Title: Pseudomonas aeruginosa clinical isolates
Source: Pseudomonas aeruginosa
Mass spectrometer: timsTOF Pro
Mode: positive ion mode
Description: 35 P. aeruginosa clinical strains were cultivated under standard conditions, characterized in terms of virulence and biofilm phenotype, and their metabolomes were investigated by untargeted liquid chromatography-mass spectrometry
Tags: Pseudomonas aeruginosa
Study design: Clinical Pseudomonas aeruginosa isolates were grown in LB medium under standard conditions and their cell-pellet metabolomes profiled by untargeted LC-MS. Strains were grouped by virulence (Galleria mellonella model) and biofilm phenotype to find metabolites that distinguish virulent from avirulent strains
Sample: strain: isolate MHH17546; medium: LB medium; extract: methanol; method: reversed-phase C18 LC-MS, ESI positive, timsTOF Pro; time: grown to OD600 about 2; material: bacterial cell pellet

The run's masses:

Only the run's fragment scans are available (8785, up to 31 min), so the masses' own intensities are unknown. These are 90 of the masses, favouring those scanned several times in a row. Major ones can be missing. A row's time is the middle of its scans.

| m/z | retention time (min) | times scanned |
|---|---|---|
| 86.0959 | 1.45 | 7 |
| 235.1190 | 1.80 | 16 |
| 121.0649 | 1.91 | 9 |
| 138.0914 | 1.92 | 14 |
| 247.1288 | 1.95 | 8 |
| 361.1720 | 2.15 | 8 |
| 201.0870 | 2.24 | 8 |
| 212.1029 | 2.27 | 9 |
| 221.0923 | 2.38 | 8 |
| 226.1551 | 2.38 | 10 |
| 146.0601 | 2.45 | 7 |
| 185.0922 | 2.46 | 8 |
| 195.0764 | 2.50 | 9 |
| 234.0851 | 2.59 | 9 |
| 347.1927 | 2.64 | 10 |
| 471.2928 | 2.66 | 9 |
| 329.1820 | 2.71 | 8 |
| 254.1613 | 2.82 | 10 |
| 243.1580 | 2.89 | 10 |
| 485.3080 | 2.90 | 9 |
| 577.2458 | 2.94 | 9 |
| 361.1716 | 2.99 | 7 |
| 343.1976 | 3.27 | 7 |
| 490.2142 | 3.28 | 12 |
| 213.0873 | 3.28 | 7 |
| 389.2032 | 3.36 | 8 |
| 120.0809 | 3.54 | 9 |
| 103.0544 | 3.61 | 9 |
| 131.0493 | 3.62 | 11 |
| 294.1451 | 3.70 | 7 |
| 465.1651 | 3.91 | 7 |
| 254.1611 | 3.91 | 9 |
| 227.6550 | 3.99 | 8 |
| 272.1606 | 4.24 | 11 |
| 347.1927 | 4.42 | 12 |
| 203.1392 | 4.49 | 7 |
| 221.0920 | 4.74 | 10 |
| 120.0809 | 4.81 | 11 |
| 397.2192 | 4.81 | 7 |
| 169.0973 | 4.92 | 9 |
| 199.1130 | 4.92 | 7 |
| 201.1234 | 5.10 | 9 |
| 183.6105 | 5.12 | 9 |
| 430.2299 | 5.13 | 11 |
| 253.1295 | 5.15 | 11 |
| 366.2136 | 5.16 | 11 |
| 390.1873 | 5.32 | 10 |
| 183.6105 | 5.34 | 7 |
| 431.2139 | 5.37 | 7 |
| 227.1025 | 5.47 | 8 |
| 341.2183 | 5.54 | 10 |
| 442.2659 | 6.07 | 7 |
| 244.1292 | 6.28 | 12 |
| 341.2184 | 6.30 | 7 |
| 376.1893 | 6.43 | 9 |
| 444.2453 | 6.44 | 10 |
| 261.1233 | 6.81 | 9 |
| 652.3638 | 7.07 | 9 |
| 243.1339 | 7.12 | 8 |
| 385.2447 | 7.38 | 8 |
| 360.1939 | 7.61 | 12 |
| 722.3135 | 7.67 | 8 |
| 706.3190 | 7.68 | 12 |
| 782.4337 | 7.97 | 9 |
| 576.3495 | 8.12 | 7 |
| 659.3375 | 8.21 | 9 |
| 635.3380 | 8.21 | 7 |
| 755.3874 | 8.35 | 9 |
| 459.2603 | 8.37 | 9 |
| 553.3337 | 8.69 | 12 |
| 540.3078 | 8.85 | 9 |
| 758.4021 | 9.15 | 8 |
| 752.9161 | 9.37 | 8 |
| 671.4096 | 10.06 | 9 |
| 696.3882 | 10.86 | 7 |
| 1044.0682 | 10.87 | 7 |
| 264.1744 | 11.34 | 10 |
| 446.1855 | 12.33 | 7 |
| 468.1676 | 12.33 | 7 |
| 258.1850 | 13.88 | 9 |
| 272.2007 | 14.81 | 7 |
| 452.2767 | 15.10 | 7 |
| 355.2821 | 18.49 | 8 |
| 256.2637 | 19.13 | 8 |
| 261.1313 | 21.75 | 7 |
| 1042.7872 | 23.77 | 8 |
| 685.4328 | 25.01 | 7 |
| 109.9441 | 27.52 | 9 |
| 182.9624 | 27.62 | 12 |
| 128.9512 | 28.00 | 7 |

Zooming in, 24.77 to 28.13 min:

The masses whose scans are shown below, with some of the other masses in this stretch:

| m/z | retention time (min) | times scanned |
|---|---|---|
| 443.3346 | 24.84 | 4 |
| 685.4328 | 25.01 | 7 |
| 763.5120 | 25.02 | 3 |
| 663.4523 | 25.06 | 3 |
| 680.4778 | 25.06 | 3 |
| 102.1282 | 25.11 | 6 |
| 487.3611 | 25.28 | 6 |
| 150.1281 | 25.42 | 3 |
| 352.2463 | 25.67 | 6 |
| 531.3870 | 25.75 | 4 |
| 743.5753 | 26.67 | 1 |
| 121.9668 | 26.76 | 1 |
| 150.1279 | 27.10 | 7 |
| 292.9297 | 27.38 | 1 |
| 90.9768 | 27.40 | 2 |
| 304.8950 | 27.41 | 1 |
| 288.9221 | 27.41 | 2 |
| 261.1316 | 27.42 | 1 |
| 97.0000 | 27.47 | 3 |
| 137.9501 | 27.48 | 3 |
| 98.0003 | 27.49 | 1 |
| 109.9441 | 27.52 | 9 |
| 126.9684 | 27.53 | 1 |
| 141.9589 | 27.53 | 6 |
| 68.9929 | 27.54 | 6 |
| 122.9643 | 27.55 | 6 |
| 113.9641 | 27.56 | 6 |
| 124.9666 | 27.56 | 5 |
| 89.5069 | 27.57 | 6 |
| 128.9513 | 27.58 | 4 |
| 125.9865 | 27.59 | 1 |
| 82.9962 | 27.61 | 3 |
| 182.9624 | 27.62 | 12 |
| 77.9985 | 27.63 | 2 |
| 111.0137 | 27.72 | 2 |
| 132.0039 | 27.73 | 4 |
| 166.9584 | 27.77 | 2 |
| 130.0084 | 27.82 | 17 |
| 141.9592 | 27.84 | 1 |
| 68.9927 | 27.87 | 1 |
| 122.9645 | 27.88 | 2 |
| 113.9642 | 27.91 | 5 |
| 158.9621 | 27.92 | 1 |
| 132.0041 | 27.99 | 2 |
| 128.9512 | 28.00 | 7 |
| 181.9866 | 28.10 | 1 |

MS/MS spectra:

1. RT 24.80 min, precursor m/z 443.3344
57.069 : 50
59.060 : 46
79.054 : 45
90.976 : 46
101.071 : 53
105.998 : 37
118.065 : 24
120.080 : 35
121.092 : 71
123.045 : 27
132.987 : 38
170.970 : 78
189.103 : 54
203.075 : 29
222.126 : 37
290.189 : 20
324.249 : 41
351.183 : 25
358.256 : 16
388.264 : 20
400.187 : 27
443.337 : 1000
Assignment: By mass alone: 118.065 C8H8N+, 101.071 C4H9N2O+, 79.054 C6H7+, 59.060 C2H7N2+, 57.069 C4H9+. No confident formula. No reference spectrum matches.

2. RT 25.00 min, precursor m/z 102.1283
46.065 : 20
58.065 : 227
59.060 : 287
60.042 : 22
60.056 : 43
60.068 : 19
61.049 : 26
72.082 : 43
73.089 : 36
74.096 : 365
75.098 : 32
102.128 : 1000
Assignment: Neutral losses: C2H4 to 74.096. By mass alone: 74.096 C4H12N+, 58.065 C3H8N+, 46.065 C2H8N+. No confident formula. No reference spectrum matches.

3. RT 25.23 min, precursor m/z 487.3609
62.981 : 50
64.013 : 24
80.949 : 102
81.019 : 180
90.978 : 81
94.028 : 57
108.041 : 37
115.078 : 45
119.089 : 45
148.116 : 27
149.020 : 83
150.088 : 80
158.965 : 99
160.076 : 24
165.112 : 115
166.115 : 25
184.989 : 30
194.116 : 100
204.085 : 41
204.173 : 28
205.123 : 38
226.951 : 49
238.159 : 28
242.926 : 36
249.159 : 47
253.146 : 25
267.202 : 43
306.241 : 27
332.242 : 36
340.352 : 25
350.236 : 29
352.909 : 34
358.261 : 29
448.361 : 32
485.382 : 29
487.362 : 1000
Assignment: By mass alone: 165.112 C7H17O4+. No confident formula. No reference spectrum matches.

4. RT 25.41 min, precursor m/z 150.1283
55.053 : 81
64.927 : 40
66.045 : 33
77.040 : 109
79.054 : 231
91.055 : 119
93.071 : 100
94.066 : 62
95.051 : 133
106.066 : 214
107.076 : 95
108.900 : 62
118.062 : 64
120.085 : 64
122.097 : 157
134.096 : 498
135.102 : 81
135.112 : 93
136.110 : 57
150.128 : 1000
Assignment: Composition C10H16N+; not identified further. This scan alone may not settle the call.
Peak assignments:
  55.053 = C4H7+ (loss of C6H9N)
  79.054 = C6H7+ (loss of C4H9N)
  106.066 = C7H8N+ (loss of C3H8)
  122.097 = C8H12N+ (loss of C2H4)
  134.096 = C9H12N+ (loss of CH4)
  150.128 = C10H16N+ (precursor)

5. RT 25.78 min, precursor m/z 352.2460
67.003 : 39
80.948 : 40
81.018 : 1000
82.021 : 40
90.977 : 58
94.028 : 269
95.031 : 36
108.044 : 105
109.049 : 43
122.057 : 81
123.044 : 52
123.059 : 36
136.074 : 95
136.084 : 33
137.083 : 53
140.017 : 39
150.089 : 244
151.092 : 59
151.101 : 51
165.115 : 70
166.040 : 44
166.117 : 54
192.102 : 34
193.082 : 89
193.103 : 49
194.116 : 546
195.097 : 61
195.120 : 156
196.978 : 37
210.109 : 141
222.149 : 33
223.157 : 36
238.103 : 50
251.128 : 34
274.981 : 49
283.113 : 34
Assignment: Likely formula C18H35NO4 ([M+Na]+, ion C18H35NNaO4+). This scan alone may not settle the call.
Peak assignments:
  108.044 = C6H6NO+
  122.057 = C5H9NNaO+
  123.044 = C7H7O2+
  136.074 = C6H11NNaO+
  150.089 = C7H13NNaO+
Candidates for C18H35NO4 [M+Na]+, with the chance of each:
  CCCCCCCCC1OOC(CCCCCCCC(N)=O)O1 (in silico), p=0.11
  other, p=0.89

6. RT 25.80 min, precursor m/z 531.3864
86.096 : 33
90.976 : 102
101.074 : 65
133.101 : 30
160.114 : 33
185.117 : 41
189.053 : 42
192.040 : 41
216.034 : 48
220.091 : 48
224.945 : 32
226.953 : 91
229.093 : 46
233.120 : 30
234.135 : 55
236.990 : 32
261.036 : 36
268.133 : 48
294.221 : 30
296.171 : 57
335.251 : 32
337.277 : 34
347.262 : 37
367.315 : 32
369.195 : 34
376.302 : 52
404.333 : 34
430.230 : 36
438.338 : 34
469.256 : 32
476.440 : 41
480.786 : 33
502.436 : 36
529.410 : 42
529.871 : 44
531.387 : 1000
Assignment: By mass alone: 133.101 C10H13+, 86.096 C5H12N+. Commonly read as 86.096 (leucine or isoleucine immonium), though other structures fit. No confident formula. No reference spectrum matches.

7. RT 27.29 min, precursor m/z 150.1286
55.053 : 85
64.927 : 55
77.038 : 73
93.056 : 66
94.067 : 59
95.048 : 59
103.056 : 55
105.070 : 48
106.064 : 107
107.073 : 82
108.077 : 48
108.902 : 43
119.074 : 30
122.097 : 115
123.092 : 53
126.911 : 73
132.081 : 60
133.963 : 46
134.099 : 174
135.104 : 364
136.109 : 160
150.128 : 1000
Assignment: Neutral losses: C2H4 to 122.097, C2H7N to 105.070. By mass alone: 105.070 C8H9+, 77.038 C6H5+. No confident formula. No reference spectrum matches.

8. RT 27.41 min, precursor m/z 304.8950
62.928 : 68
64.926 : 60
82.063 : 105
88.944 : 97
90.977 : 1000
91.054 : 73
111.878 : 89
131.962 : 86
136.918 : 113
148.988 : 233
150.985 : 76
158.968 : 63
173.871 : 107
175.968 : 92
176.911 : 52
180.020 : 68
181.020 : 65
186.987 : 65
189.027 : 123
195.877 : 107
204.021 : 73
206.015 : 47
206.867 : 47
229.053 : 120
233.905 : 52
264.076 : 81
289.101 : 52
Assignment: Reads as inorganic or metal-containing ion.

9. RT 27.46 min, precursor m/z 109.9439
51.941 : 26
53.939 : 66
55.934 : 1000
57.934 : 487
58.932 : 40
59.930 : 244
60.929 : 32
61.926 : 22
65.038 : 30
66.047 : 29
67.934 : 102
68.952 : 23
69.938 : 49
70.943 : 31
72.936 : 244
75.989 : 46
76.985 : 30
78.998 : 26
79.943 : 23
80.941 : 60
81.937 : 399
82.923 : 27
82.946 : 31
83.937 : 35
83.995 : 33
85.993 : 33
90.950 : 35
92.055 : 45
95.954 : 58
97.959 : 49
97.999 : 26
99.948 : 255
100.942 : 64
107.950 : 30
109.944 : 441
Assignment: Reads as inorganic or metal-containing ion.

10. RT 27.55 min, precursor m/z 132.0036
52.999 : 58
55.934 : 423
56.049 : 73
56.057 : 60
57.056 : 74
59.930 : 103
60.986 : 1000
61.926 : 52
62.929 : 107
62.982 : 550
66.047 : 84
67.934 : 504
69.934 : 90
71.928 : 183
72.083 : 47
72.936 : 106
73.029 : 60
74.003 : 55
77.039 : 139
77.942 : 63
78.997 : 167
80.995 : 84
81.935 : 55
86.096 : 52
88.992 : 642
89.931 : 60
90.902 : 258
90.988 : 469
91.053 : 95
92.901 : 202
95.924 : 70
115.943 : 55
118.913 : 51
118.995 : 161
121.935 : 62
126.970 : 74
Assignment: No confident formula. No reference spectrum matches.

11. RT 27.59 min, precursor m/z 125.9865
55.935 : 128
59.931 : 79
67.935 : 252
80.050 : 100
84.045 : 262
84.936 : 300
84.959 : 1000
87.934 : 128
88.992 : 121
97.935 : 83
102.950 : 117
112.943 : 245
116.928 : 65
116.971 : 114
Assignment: Reads as inorganic or metal-containing ion.

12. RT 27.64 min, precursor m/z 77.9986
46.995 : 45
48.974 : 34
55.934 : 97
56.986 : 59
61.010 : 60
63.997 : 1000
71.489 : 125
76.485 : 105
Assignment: Reads as inorganic or metal-containing ion. This scan alone may not settle the call.

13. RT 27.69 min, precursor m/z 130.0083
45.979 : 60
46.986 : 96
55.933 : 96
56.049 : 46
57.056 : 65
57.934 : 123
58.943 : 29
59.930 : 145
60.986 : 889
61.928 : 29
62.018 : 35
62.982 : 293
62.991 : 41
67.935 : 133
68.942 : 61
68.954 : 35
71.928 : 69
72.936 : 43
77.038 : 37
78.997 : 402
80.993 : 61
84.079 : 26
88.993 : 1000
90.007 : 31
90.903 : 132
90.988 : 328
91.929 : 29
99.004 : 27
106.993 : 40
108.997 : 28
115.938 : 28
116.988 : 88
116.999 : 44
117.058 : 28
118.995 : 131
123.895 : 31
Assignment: Reads as inorganic or metal-containing ion. This scan alone may not settle the call.

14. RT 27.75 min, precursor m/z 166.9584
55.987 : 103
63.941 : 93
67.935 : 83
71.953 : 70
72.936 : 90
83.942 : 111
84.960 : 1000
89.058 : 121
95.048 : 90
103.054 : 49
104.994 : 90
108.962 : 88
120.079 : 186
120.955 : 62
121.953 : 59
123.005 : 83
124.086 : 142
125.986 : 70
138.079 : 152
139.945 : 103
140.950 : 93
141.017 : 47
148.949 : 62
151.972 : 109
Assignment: Reads as inorganic or metal-containing ion.

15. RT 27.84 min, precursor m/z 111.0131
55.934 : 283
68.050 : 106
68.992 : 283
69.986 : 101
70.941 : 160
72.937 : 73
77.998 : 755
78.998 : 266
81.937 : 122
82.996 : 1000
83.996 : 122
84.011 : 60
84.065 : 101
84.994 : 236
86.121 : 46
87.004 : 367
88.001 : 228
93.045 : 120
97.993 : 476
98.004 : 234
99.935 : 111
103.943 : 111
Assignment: No confident formula. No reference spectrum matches.

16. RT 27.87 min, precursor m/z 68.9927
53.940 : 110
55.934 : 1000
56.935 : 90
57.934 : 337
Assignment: Reads as inorganic or metal-containing ion.

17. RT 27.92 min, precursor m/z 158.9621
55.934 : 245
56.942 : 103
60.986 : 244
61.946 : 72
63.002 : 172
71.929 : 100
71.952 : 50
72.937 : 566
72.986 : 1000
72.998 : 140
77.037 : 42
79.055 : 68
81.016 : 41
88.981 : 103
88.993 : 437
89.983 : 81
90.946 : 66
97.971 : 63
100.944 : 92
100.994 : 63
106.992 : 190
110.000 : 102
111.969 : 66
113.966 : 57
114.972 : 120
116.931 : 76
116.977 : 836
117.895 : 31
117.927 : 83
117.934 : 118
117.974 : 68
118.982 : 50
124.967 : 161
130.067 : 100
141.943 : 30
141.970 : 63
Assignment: Reads as salt cluster ion.

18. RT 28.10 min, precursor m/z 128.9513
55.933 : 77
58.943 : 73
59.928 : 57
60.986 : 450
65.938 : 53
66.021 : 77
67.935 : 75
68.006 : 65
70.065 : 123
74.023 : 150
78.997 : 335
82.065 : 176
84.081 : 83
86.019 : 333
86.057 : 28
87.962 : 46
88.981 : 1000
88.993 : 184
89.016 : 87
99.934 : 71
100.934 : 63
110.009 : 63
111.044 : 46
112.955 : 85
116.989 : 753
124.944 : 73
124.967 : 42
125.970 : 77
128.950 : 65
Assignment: Reads as inorganic or metal-containing ion.

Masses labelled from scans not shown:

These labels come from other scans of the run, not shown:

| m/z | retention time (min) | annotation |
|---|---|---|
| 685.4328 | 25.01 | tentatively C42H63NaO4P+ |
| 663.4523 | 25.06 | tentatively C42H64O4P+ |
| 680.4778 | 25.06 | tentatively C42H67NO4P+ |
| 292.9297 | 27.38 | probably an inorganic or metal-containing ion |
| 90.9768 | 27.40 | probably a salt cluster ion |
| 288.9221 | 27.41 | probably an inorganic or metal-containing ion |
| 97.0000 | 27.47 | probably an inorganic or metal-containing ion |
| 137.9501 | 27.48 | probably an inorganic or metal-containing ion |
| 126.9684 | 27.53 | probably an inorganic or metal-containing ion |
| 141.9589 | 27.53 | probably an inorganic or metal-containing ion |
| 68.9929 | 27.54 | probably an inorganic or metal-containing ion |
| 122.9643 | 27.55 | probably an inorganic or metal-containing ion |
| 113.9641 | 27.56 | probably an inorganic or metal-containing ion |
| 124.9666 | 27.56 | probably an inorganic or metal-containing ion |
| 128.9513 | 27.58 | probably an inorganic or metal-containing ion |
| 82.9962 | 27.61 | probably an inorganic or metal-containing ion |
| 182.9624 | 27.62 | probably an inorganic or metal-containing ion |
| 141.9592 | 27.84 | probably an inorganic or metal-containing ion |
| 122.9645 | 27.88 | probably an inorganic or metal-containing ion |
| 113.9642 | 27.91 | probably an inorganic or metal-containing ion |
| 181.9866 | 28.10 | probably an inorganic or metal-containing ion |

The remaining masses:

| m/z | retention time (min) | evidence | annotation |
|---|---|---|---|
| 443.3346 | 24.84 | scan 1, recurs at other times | unknown (perhaps background, or a peak's tail) |
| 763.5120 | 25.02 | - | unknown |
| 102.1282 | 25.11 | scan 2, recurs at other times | unknown (perhaps background, or a peak's tail) |
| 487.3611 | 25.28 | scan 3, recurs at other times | unknown (perhaps background, or a peak's tail) |
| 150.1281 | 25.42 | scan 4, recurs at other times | probably C10H16N+ (perhaps background, or a peak's tail) |
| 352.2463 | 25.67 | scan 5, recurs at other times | probably C18H35NO4 [M+Na]+ (perhaps background, or a peak's tail) |
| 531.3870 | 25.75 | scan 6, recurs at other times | unknown (perhaps background, or a peak's tail) |
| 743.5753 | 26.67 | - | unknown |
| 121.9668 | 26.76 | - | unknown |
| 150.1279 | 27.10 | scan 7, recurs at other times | unknown (perhaps background, or a peak's tail) |
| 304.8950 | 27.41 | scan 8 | probably an inorganic or metal-containing ion |
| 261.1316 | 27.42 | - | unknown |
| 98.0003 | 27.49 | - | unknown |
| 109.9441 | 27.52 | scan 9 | probably an inorganic or metal-containing ion |
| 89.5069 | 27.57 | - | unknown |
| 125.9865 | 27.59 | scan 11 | probably an inorganic or metal-containing ion |
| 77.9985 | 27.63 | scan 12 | probably an inorganic or metal-containing ion |
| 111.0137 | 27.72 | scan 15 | unknown |
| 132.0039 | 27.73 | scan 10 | unknown |
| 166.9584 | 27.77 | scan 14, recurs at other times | probably an inorganic or metal-containing ion (perhaps background, or a peak's tail) |
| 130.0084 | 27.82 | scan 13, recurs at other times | probably an inorganic or metal-containing ion (perhaps background, or a peak's tail) |
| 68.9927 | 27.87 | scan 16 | probably an inorganic or metal-containing ion |
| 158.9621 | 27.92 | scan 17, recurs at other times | probably a salt cluster ion (perhaps background, or a peak's tail) |
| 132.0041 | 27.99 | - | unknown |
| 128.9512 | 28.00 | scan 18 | probably an inorganic or metal-containing ion |